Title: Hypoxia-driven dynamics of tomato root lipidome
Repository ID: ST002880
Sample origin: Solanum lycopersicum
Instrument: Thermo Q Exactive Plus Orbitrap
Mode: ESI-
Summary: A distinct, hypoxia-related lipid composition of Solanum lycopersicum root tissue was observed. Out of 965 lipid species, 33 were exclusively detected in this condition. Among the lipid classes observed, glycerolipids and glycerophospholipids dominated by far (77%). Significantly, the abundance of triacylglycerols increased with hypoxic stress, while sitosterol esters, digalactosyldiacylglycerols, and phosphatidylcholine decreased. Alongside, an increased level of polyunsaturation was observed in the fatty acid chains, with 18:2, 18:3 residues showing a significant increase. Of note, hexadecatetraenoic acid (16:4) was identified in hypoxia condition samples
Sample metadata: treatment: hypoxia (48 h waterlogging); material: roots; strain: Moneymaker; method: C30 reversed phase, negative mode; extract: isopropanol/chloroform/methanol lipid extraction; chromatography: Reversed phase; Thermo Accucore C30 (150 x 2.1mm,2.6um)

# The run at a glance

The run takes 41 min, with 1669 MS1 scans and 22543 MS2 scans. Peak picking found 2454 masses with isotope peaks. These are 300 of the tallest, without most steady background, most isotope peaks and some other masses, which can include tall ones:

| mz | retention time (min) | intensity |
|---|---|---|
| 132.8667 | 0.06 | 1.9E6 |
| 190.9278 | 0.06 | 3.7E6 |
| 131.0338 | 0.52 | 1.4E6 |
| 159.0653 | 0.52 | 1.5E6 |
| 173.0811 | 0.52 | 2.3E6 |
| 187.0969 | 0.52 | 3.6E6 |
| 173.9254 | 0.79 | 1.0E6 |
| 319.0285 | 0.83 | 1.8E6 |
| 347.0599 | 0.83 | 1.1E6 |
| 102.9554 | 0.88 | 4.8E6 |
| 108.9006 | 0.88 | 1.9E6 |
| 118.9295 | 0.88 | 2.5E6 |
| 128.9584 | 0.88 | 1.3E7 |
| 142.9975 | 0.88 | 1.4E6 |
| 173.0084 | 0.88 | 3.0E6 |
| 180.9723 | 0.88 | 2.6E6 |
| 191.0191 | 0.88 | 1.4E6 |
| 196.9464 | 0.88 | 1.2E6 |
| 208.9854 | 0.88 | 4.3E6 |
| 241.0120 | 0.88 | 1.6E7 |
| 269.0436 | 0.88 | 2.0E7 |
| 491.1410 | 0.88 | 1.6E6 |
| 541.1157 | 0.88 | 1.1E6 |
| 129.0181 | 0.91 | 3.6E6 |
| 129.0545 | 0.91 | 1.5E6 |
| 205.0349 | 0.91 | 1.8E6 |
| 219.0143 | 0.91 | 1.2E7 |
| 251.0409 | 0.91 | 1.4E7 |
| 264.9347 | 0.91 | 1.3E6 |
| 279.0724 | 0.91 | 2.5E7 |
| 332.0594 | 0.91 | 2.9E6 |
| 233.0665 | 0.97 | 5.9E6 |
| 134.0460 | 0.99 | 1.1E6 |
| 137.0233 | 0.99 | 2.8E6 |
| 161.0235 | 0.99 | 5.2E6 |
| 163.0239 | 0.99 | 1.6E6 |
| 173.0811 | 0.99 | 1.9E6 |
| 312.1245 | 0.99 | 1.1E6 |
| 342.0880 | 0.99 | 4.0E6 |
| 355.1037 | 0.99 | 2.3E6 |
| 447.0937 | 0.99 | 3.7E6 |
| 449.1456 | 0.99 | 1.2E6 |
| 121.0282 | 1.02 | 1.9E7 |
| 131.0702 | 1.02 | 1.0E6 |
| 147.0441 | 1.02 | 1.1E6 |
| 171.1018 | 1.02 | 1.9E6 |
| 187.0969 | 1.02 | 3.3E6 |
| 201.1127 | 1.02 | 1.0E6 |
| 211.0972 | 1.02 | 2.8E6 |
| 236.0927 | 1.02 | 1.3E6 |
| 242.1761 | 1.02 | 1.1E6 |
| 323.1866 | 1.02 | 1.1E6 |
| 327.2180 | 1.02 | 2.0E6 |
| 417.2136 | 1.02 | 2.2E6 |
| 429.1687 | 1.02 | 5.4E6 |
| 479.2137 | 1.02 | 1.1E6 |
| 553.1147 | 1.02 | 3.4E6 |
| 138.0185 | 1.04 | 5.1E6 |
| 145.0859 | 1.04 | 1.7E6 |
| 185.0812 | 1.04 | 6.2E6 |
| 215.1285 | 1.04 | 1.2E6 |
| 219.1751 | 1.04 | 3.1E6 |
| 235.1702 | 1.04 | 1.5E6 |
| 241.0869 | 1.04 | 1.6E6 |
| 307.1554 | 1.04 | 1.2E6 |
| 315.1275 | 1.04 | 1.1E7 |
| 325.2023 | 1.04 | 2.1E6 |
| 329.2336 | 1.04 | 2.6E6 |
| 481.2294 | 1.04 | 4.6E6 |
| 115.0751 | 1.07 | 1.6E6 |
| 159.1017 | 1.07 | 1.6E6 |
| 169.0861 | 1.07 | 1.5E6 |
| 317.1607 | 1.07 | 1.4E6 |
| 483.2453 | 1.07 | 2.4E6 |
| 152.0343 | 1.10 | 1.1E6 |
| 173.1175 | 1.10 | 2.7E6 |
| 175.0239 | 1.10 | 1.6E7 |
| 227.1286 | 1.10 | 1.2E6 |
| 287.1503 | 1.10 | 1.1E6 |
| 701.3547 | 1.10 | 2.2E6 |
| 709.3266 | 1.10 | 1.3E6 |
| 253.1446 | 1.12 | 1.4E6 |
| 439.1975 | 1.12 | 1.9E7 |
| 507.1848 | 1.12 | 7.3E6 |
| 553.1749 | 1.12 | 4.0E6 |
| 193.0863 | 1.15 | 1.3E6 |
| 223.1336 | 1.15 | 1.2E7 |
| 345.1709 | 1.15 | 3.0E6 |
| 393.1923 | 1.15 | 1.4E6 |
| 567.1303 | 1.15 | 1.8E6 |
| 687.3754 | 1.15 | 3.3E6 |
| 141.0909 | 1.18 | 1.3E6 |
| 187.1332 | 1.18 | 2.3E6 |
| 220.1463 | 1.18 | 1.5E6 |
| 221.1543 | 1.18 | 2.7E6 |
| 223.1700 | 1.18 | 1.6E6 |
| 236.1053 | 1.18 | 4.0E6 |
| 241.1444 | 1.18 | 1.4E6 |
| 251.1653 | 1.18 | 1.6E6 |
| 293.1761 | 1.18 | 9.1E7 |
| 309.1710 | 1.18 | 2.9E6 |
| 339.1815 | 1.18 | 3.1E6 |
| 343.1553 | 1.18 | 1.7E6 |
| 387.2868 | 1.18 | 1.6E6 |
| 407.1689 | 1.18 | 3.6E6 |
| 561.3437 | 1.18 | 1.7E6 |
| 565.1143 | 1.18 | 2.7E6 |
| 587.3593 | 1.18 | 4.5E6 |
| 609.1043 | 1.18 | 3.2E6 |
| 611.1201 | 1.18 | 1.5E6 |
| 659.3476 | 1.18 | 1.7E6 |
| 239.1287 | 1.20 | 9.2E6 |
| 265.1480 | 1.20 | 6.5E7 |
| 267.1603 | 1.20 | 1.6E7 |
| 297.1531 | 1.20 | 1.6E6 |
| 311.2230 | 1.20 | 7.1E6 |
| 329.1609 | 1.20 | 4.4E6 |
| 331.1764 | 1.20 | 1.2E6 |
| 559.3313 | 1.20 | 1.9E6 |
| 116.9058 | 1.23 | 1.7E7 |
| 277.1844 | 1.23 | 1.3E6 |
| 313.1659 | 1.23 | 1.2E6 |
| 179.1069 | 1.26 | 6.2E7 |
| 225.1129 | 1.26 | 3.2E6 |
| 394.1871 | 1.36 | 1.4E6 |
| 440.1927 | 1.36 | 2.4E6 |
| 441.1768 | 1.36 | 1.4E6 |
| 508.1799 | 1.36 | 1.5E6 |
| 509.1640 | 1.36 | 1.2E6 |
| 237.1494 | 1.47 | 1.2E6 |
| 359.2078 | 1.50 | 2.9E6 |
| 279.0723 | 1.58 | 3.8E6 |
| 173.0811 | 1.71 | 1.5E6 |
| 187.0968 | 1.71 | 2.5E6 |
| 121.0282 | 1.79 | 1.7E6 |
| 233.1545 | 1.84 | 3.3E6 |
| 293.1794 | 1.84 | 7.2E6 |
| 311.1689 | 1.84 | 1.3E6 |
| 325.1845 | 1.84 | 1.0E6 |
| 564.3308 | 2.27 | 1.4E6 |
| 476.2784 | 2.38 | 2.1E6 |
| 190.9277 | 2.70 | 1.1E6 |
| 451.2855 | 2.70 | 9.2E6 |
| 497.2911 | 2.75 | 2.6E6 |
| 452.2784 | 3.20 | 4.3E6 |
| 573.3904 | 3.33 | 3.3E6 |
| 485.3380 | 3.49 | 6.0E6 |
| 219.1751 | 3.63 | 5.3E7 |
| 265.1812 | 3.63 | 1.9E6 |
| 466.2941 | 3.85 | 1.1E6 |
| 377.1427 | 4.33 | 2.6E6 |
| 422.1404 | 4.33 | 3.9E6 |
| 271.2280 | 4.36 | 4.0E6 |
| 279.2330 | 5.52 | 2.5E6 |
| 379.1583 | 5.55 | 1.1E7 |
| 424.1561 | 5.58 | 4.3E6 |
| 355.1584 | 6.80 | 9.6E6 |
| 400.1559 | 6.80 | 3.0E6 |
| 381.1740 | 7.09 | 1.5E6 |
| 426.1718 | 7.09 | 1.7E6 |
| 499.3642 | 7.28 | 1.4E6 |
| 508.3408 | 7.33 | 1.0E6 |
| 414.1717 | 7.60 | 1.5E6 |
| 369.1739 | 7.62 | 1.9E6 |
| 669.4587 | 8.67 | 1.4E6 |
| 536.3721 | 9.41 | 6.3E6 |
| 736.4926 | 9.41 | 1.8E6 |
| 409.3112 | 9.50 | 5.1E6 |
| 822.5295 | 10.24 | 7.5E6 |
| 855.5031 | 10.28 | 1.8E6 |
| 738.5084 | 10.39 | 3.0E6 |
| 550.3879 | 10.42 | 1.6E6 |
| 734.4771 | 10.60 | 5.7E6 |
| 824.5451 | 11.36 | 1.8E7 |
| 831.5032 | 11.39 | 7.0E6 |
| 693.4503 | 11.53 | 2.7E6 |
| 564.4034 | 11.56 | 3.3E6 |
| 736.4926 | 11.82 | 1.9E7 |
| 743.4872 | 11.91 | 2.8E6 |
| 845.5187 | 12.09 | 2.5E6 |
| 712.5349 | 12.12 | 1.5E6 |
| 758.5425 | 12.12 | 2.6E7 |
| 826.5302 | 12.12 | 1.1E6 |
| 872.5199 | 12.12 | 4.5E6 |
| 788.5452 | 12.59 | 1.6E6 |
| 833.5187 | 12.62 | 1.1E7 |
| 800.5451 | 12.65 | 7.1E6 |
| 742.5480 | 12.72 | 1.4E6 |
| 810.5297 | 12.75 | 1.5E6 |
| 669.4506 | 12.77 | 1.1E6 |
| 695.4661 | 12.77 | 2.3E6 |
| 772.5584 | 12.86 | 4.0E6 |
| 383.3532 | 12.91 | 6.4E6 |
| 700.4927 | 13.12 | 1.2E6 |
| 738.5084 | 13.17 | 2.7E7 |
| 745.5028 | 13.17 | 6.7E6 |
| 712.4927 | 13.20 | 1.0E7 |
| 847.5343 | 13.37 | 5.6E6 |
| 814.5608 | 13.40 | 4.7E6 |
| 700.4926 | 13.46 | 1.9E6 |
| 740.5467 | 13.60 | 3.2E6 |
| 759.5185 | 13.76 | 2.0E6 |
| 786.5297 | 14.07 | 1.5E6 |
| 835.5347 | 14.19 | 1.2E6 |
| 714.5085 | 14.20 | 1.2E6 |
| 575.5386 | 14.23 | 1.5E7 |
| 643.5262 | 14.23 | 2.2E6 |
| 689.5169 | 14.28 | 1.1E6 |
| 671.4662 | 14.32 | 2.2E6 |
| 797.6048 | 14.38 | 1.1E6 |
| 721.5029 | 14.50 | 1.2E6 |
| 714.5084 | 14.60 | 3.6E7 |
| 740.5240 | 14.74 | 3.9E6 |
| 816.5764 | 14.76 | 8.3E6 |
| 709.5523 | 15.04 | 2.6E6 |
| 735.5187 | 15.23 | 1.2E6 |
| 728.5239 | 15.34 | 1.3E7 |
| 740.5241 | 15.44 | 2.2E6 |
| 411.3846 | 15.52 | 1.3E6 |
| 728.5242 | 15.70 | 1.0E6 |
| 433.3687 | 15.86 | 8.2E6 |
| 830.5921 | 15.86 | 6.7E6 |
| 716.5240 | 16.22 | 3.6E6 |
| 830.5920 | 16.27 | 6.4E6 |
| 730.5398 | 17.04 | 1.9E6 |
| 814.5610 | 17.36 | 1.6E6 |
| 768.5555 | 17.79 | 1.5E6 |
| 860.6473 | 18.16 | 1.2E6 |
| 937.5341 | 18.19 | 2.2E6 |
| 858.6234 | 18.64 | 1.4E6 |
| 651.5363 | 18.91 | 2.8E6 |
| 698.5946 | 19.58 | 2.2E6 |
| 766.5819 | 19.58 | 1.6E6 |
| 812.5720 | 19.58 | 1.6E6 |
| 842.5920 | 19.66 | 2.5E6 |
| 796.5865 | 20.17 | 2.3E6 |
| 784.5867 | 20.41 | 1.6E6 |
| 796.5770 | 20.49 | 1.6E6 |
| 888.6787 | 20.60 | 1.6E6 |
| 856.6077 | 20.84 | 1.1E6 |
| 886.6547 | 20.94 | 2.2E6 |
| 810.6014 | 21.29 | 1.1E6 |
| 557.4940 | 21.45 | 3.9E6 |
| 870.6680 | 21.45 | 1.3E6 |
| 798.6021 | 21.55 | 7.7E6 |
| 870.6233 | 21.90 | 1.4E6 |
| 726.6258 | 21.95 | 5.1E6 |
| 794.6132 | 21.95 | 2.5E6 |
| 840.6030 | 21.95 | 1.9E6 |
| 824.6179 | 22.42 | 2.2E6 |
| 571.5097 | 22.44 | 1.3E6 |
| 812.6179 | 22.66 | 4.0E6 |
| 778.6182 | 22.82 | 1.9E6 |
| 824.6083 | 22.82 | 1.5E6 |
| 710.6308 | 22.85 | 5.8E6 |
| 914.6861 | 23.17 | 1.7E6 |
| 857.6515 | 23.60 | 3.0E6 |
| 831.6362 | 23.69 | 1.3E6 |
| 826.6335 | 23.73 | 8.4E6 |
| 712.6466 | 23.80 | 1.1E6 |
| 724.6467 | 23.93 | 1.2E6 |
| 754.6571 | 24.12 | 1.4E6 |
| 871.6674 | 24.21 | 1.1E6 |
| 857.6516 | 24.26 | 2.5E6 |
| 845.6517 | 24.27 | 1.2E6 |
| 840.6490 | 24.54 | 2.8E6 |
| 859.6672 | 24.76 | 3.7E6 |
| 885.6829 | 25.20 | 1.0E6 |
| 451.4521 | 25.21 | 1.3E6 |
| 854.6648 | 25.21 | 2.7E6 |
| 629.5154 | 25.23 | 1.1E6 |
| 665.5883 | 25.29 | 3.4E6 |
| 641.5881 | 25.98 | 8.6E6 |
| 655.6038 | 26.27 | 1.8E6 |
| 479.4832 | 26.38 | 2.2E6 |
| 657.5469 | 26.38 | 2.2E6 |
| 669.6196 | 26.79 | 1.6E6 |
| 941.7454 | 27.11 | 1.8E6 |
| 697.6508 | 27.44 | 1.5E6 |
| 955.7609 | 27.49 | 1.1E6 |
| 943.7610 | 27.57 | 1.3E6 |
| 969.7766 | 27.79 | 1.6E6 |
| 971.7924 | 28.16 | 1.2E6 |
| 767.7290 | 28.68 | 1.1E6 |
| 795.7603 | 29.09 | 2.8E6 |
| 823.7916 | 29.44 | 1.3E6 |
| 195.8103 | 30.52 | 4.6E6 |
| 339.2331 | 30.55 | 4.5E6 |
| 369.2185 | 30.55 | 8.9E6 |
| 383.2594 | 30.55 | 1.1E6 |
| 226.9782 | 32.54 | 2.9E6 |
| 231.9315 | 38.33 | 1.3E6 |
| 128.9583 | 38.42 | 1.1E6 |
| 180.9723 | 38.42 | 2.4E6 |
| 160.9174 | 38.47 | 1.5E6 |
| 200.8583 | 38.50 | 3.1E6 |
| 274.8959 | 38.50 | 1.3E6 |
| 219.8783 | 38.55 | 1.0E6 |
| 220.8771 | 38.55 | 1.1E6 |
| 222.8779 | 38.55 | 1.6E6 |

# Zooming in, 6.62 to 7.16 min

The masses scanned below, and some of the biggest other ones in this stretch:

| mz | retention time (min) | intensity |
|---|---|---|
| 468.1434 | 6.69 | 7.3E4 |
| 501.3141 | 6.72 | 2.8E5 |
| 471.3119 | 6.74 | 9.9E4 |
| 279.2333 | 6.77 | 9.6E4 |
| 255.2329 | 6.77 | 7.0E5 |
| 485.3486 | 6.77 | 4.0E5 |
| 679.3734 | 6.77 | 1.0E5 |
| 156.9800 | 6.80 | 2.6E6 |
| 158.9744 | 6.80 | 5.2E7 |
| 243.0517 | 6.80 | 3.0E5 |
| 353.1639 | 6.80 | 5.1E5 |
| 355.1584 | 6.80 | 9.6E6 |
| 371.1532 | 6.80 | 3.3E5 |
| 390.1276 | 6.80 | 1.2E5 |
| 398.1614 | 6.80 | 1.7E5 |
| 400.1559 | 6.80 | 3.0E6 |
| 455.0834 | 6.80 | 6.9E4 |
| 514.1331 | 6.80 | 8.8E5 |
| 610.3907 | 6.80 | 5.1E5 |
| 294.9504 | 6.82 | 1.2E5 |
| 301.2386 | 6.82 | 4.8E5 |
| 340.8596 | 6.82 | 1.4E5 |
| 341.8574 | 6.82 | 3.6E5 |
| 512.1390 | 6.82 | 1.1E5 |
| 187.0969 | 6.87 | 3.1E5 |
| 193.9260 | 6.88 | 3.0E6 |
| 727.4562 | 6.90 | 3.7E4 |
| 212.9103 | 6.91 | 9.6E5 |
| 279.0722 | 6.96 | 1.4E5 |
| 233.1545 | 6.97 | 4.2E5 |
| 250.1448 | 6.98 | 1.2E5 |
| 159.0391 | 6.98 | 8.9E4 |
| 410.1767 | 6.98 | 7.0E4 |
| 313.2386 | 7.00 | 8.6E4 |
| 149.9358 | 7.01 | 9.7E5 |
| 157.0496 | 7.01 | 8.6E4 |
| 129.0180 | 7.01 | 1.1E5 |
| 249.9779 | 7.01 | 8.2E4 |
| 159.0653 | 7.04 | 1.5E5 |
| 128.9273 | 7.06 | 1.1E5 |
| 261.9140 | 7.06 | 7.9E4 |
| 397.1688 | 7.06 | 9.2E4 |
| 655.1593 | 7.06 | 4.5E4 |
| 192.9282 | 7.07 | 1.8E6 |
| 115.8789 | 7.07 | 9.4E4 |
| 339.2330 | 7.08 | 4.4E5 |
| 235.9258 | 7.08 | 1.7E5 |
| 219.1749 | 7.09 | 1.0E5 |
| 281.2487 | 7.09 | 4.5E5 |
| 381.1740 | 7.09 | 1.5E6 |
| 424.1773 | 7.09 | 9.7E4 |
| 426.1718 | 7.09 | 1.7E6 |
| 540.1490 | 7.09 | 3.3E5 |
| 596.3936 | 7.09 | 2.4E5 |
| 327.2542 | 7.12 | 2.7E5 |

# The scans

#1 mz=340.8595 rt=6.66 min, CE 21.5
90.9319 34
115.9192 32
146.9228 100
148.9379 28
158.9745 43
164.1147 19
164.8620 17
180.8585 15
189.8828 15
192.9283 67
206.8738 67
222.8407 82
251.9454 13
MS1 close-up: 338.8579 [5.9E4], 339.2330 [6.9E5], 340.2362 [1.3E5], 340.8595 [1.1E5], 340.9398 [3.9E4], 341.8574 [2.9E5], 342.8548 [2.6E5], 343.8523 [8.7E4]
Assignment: Reads as inorganic or metal-containing ion. The spectrum may be mixed.

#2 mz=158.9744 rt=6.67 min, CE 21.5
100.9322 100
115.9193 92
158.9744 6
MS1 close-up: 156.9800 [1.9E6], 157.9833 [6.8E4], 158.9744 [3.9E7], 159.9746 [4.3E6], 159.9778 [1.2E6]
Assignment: Reads as inorganic or metal-containing ion.

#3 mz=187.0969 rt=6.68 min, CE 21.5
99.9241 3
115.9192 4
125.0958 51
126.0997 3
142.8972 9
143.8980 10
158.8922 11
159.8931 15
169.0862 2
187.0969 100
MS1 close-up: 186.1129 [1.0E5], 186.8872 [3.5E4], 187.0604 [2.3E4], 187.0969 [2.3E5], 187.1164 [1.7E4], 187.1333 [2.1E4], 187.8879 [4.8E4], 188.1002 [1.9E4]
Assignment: Reads as inorganic or metal-containing ion. This scan alone may not settle the call.

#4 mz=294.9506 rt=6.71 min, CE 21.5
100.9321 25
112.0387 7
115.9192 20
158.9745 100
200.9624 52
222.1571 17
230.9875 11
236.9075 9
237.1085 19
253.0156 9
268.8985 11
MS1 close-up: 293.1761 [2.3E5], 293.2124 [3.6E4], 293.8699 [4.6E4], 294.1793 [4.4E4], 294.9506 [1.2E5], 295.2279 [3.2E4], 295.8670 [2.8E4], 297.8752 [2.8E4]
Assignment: Reads as inorganic or metal-containing ion.

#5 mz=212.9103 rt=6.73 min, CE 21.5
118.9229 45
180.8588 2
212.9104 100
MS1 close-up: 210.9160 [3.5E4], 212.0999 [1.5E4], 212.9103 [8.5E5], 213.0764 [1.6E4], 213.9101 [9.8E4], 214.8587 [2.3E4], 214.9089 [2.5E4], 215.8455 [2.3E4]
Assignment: Reads as inorganic or metal-containing ion.

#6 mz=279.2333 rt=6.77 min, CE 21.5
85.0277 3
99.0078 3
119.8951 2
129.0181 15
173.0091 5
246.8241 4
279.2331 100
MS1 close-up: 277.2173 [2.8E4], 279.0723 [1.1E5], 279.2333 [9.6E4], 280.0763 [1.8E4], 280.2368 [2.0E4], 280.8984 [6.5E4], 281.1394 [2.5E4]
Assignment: Tentative composition C18H31O2-. The spectrum may be mixed.

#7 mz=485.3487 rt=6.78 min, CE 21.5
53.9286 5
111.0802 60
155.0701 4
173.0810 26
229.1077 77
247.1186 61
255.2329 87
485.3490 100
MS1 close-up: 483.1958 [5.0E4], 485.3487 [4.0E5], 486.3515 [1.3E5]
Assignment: Ion formula C27H49O7-; adduct and structure open. Class: Glycerolipids.
Assigned peaks:
- m/z 173.0810 C8H13O4-
- m/z 229.1077 C11H17O5-
- m/z 247.1186 C11H19O6-
- m/z 255.2329 C16H31O2-
- m/z 485.3490 C27H49O7- (precursor)

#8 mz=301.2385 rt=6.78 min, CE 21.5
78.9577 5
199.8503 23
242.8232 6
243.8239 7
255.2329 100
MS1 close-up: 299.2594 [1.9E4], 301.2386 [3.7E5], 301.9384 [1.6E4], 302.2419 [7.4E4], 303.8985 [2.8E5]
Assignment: Ion formula C17H33O4-; adduct and structure open. Class: Fatty Acyls.
Assigned peaks:
- m/z 255.2329 C16H31O2- (loss of CH2O2)

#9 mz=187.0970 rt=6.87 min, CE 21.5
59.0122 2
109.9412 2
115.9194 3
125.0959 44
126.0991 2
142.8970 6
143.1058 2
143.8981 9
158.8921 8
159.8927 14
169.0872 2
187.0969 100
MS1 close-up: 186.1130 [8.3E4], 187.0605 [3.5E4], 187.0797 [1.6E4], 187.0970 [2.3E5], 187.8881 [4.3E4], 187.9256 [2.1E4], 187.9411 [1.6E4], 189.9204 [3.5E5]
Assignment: Reads as inorganic or metal-containing ion. This scan alone may not settle the call.

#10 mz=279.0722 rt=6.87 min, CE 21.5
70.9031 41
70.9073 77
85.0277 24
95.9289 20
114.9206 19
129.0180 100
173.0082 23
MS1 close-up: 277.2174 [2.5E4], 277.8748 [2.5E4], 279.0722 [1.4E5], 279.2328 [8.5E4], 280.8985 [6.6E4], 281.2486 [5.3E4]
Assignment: Tentative composition C10H15O9-. This scan alone may not settle the call.

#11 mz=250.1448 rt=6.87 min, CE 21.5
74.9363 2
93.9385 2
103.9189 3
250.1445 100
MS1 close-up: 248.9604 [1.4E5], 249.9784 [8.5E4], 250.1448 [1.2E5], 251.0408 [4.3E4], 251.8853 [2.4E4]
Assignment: Reads as inorganic or metal-containing ion. This scan alone may not settle the call.

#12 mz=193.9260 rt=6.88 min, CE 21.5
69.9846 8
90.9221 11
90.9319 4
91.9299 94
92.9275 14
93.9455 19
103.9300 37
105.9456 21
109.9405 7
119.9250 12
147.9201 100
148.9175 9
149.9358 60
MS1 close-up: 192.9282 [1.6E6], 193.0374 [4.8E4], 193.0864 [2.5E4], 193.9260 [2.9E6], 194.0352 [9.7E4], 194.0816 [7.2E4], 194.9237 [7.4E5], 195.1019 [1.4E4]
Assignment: Reads as inorganic or metal-containing ion.

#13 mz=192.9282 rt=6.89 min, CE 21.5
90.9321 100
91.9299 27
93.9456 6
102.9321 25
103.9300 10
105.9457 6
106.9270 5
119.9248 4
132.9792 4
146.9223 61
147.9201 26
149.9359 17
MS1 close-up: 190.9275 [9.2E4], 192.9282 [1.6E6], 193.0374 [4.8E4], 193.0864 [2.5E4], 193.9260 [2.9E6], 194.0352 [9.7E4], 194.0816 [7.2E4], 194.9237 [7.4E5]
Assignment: Reads as inorganic or metal-containing ion.

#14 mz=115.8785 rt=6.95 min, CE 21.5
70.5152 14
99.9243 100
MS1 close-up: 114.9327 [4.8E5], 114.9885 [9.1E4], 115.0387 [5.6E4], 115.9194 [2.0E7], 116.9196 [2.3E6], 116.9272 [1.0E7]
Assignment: Reads as inorganic or metal-containing ion. This scan alone may not settle the call. The spectrum may be mixed.

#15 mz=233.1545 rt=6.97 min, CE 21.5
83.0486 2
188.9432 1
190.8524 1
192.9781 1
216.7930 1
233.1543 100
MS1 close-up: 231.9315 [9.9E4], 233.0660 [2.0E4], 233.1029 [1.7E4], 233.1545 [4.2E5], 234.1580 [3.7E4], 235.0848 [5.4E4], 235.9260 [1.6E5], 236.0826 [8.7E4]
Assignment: Tentative composition C15H21O2-. This scan alone may not settle the call.

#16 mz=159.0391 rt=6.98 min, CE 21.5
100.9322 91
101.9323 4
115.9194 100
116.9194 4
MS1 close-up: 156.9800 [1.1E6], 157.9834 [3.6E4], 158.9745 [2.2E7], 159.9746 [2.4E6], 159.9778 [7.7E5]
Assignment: Reads as inorganic or metal-containing ion. The spectrum may be mixed.

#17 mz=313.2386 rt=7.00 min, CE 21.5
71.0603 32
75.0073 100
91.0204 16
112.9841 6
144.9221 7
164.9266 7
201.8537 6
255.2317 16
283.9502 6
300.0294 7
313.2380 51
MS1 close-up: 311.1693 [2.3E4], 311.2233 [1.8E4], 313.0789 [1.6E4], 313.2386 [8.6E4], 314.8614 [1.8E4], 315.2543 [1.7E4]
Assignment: Likely formula C18H34O4 ([M-H]-, ion C18H33O4-).

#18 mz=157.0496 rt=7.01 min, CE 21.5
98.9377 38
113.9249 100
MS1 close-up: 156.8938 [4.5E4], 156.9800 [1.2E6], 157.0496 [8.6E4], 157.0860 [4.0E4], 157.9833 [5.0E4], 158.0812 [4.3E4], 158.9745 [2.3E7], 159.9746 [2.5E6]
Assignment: Reads as inorganic or metal-containing ion. The spectrum may be mixed.

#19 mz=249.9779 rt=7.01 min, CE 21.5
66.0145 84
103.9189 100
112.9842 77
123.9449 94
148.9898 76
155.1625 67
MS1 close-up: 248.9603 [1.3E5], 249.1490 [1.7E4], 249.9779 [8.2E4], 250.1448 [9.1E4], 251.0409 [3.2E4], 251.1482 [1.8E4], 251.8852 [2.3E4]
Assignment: Reads as inorganic or metal-containing ion. This scan alone may not settle the call. The spectrum may be mixed.

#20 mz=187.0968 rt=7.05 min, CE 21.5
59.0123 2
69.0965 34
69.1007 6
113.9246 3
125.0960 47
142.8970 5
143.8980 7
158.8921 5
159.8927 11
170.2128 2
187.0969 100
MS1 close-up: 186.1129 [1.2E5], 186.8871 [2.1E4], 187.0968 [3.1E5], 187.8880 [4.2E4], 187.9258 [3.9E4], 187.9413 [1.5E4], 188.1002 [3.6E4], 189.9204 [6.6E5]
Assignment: Reads as inorganic or metal-containing ion. This scan alone may not settle the call.

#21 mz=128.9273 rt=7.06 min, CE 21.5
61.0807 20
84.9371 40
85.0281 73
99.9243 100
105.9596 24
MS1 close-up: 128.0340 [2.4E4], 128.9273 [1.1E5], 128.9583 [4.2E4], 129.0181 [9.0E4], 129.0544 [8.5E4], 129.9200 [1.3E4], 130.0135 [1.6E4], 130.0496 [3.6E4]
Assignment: Reads as inorganic or metal-containing ion. The spectrum may be mixed.

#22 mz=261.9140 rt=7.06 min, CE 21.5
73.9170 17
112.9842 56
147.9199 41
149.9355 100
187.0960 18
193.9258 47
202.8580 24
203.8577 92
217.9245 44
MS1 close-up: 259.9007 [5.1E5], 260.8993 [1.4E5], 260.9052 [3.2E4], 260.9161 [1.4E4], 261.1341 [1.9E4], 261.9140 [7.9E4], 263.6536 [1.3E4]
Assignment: Reads as inorganic or metal-containing ion.

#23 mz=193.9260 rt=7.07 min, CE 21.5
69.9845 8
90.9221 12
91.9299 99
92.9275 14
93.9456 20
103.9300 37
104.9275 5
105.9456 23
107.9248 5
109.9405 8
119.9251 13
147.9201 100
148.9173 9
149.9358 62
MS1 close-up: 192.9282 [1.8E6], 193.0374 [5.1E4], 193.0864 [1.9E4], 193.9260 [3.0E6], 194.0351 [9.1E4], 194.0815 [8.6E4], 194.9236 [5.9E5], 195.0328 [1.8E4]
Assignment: Reads as inorganic or metal-containing ion.

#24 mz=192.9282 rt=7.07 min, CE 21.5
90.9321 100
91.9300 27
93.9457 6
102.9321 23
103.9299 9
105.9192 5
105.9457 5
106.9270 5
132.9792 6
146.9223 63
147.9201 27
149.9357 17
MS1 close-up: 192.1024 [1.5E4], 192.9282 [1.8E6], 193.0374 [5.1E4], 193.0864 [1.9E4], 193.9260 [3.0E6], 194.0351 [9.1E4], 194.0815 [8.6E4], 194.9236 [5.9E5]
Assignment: Reads as inorganic or metal-containing ion.

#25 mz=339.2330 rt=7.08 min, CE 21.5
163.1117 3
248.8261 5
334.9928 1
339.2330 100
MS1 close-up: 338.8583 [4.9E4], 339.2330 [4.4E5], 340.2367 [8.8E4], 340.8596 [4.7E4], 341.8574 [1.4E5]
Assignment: Tentative composition C23H31O2-.

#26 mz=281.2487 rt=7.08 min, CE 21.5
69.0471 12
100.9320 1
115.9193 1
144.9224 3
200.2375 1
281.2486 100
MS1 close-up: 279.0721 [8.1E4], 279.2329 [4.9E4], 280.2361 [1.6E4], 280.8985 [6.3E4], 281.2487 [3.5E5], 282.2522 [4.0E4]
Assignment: Ion formula C18H33O2-; adduct and structure open.

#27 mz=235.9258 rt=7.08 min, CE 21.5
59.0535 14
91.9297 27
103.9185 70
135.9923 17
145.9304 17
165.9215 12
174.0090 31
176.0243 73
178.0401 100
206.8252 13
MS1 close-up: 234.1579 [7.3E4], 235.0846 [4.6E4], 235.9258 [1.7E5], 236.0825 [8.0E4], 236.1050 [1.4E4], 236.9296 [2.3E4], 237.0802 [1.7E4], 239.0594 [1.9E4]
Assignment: Reads as inorganic or metal-containing ion. This scan alone may not settle the call.

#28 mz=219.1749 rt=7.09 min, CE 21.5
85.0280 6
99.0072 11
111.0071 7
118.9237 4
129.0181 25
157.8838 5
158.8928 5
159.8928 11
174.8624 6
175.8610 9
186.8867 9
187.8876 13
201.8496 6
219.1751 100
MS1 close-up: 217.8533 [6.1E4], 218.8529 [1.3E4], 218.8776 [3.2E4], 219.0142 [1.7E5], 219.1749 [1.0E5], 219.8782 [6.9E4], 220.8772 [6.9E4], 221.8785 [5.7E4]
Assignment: Reads as inorganic or metal-containing ion. This scan alone may not settle the call. The spectrum may be mixed.

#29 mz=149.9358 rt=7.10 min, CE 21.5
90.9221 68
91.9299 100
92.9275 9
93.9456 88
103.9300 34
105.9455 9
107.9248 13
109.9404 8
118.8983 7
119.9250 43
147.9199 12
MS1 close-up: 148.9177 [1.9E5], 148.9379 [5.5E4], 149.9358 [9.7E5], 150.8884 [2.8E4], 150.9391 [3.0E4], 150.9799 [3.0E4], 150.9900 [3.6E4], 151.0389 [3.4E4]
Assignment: Reads as inorganic or metal-containing ion.

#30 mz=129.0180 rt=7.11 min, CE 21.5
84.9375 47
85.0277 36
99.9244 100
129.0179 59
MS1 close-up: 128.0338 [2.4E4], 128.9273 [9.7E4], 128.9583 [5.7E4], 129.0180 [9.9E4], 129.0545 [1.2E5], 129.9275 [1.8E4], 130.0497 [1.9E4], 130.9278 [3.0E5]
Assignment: Reads as inorganic or metal-containing ion. This scan alone may not settle the call. The spectrum may be mixed.

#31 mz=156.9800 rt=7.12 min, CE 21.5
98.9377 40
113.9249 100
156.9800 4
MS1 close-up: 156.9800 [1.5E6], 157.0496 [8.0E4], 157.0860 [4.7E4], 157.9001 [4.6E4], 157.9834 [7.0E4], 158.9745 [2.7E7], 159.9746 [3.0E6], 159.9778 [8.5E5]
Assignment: Reads as inorganic or metal-containing ion.

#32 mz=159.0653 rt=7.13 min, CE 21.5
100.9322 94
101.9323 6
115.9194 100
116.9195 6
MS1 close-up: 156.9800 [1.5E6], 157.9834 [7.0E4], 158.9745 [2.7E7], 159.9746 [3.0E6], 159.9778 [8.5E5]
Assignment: Reads as inorganic or metal-containing ion. The spectrum may be mixed.

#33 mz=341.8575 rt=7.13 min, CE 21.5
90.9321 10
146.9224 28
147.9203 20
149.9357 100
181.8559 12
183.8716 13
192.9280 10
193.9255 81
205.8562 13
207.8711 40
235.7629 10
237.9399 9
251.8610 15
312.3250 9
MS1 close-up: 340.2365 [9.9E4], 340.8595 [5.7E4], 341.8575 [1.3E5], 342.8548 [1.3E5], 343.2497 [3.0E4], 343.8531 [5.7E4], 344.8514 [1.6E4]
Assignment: Reads as inorganic or metal-containing ion.

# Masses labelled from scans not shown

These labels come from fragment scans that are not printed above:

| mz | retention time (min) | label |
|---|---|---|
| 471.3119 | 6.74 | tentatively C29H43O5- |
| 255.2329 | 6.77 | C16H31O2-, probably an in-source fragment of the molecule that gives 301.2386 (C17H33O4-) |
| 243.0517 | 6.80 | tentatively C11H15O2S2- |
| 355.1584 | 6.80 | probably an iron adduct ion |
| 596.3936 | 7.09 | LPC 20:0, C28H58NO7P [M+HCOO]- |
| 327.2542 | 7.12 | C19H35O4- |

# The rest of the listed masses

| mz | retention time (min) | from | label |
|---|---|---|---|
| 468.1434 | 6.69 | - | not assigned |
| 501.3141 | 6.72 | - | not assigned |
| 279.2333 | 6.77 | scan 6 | tentatively C18H31O2- (the spectrum may be mixed) |
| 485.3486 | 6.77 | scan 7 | C27H49O7- |
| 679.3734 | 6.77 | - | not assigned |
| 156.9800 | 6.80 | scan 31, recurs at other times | probably an inorganic or metal-containing ion (perhaps background, or a peak's tail) |
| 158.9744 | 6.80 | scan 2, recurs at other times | probably an inorganic or metal-containing ion (perhaps background, or a peak's tail) |
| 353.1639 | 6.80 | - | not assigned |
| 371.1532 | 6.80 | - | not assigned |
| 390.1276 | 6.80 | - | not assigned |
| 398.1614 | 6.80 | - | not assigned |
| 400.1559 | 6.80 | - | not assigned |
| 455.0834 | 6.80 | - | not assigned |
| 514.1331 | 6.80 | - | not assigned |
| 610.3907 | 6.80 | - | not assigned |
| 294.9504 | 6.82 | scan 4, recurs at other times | probably an inorganic or metal-containing ion (perhaps background, or a peak's tail) |
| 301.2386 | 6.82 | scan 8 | C17H33O4- |
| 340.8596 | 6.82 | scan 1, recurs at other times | probably an inorganic or metal-containing ion (perhaps background, or a peak's tail) |
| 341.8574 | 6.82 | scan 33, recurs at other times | probably an inorganic or metal-containing ion (perhaps background, or a peak's tail) |
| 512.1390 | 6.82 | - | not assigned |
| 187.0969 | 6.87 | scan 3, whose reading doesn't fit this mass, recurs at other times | not assigned (perhaps background, or a peak's tail) |
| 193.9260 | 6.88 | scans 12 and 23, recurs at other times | probably an inorganic or metal-containing ion (perhaps background, or a peak's tail) |
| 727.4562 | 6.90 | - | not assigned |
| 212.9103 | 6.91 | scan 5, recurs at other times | probably an inorganic or metal-containing ion (perhaps background, or a peak's tail) |
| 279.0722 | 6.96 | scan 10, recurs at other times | tentatively C10H15O9- (perhaps background, or a peak's tail) |
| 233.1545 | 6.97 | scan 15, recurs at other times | tentatively C15H21O2- (perhaps background, or a peak's tail) |
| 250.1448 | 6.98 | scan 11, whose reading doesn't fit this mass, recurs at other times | not assigned (perhaps background, or a peak's tail) |
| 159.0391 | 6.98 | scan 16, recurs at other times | probably an inorganic or metal-containing ion (perhaps background, or a peak's tail) |
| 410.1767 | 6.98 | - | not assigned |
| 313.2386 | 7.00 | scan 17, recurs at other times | probably C18H34O4 [M-H]- (perhaps background, or a peak's tail) |
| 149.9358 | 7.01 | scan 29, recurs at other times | probably an inorganic or metal-containing ion (perhaps background, or a peak's tail) |
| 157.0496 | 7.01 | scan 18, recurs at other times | probably an inorganic or metal-containing ion (perhaps background, or a peak's tail) |
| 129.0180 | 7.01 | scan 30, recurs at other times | probably an inorganic or metal-containing ion (perhaps background, or a peak's tail) |
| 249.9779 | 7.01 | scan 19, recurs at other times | probably an inorganic or metal-containing ion (perhaps background, or a peak's tail) |
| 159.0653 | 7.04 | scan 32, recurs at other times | probably an inorganic or metal-containing ion (perhaps background, or a peak's tail) |
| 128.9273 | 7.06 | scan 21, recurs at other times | probably an inorganic or metal-containing ion (perhaps background, or a peak's tail) |
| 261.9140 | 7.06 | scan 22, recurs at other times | probably an inorganic or metal-containing ion (perhaps background, or a peak's tail) |
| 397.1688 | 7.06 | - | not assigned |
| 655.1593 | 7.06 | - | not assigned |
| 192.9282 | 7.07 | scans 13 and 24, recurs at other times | probably an inorganic or metal-containing ion (perhaps background, or a peak's tail) |
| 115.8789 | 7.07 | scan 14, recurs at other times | probably an inorganic or metal-containing ion (perhaps background, or a peak's tail) |
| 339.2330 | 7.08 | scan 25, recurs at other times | tentatively C23H31O2- (perhaps background, or a peak's tail) |
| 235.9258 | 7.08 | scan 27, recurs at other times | probably an inorganic or metal-containing ion (perhaps background, or a peak's tail) |
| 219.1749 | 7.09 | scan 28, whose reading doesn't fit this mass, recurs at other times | not assigned (perhaps background, or a peak's tail) |
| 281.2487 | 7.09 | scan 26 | probably C18H33O2- |
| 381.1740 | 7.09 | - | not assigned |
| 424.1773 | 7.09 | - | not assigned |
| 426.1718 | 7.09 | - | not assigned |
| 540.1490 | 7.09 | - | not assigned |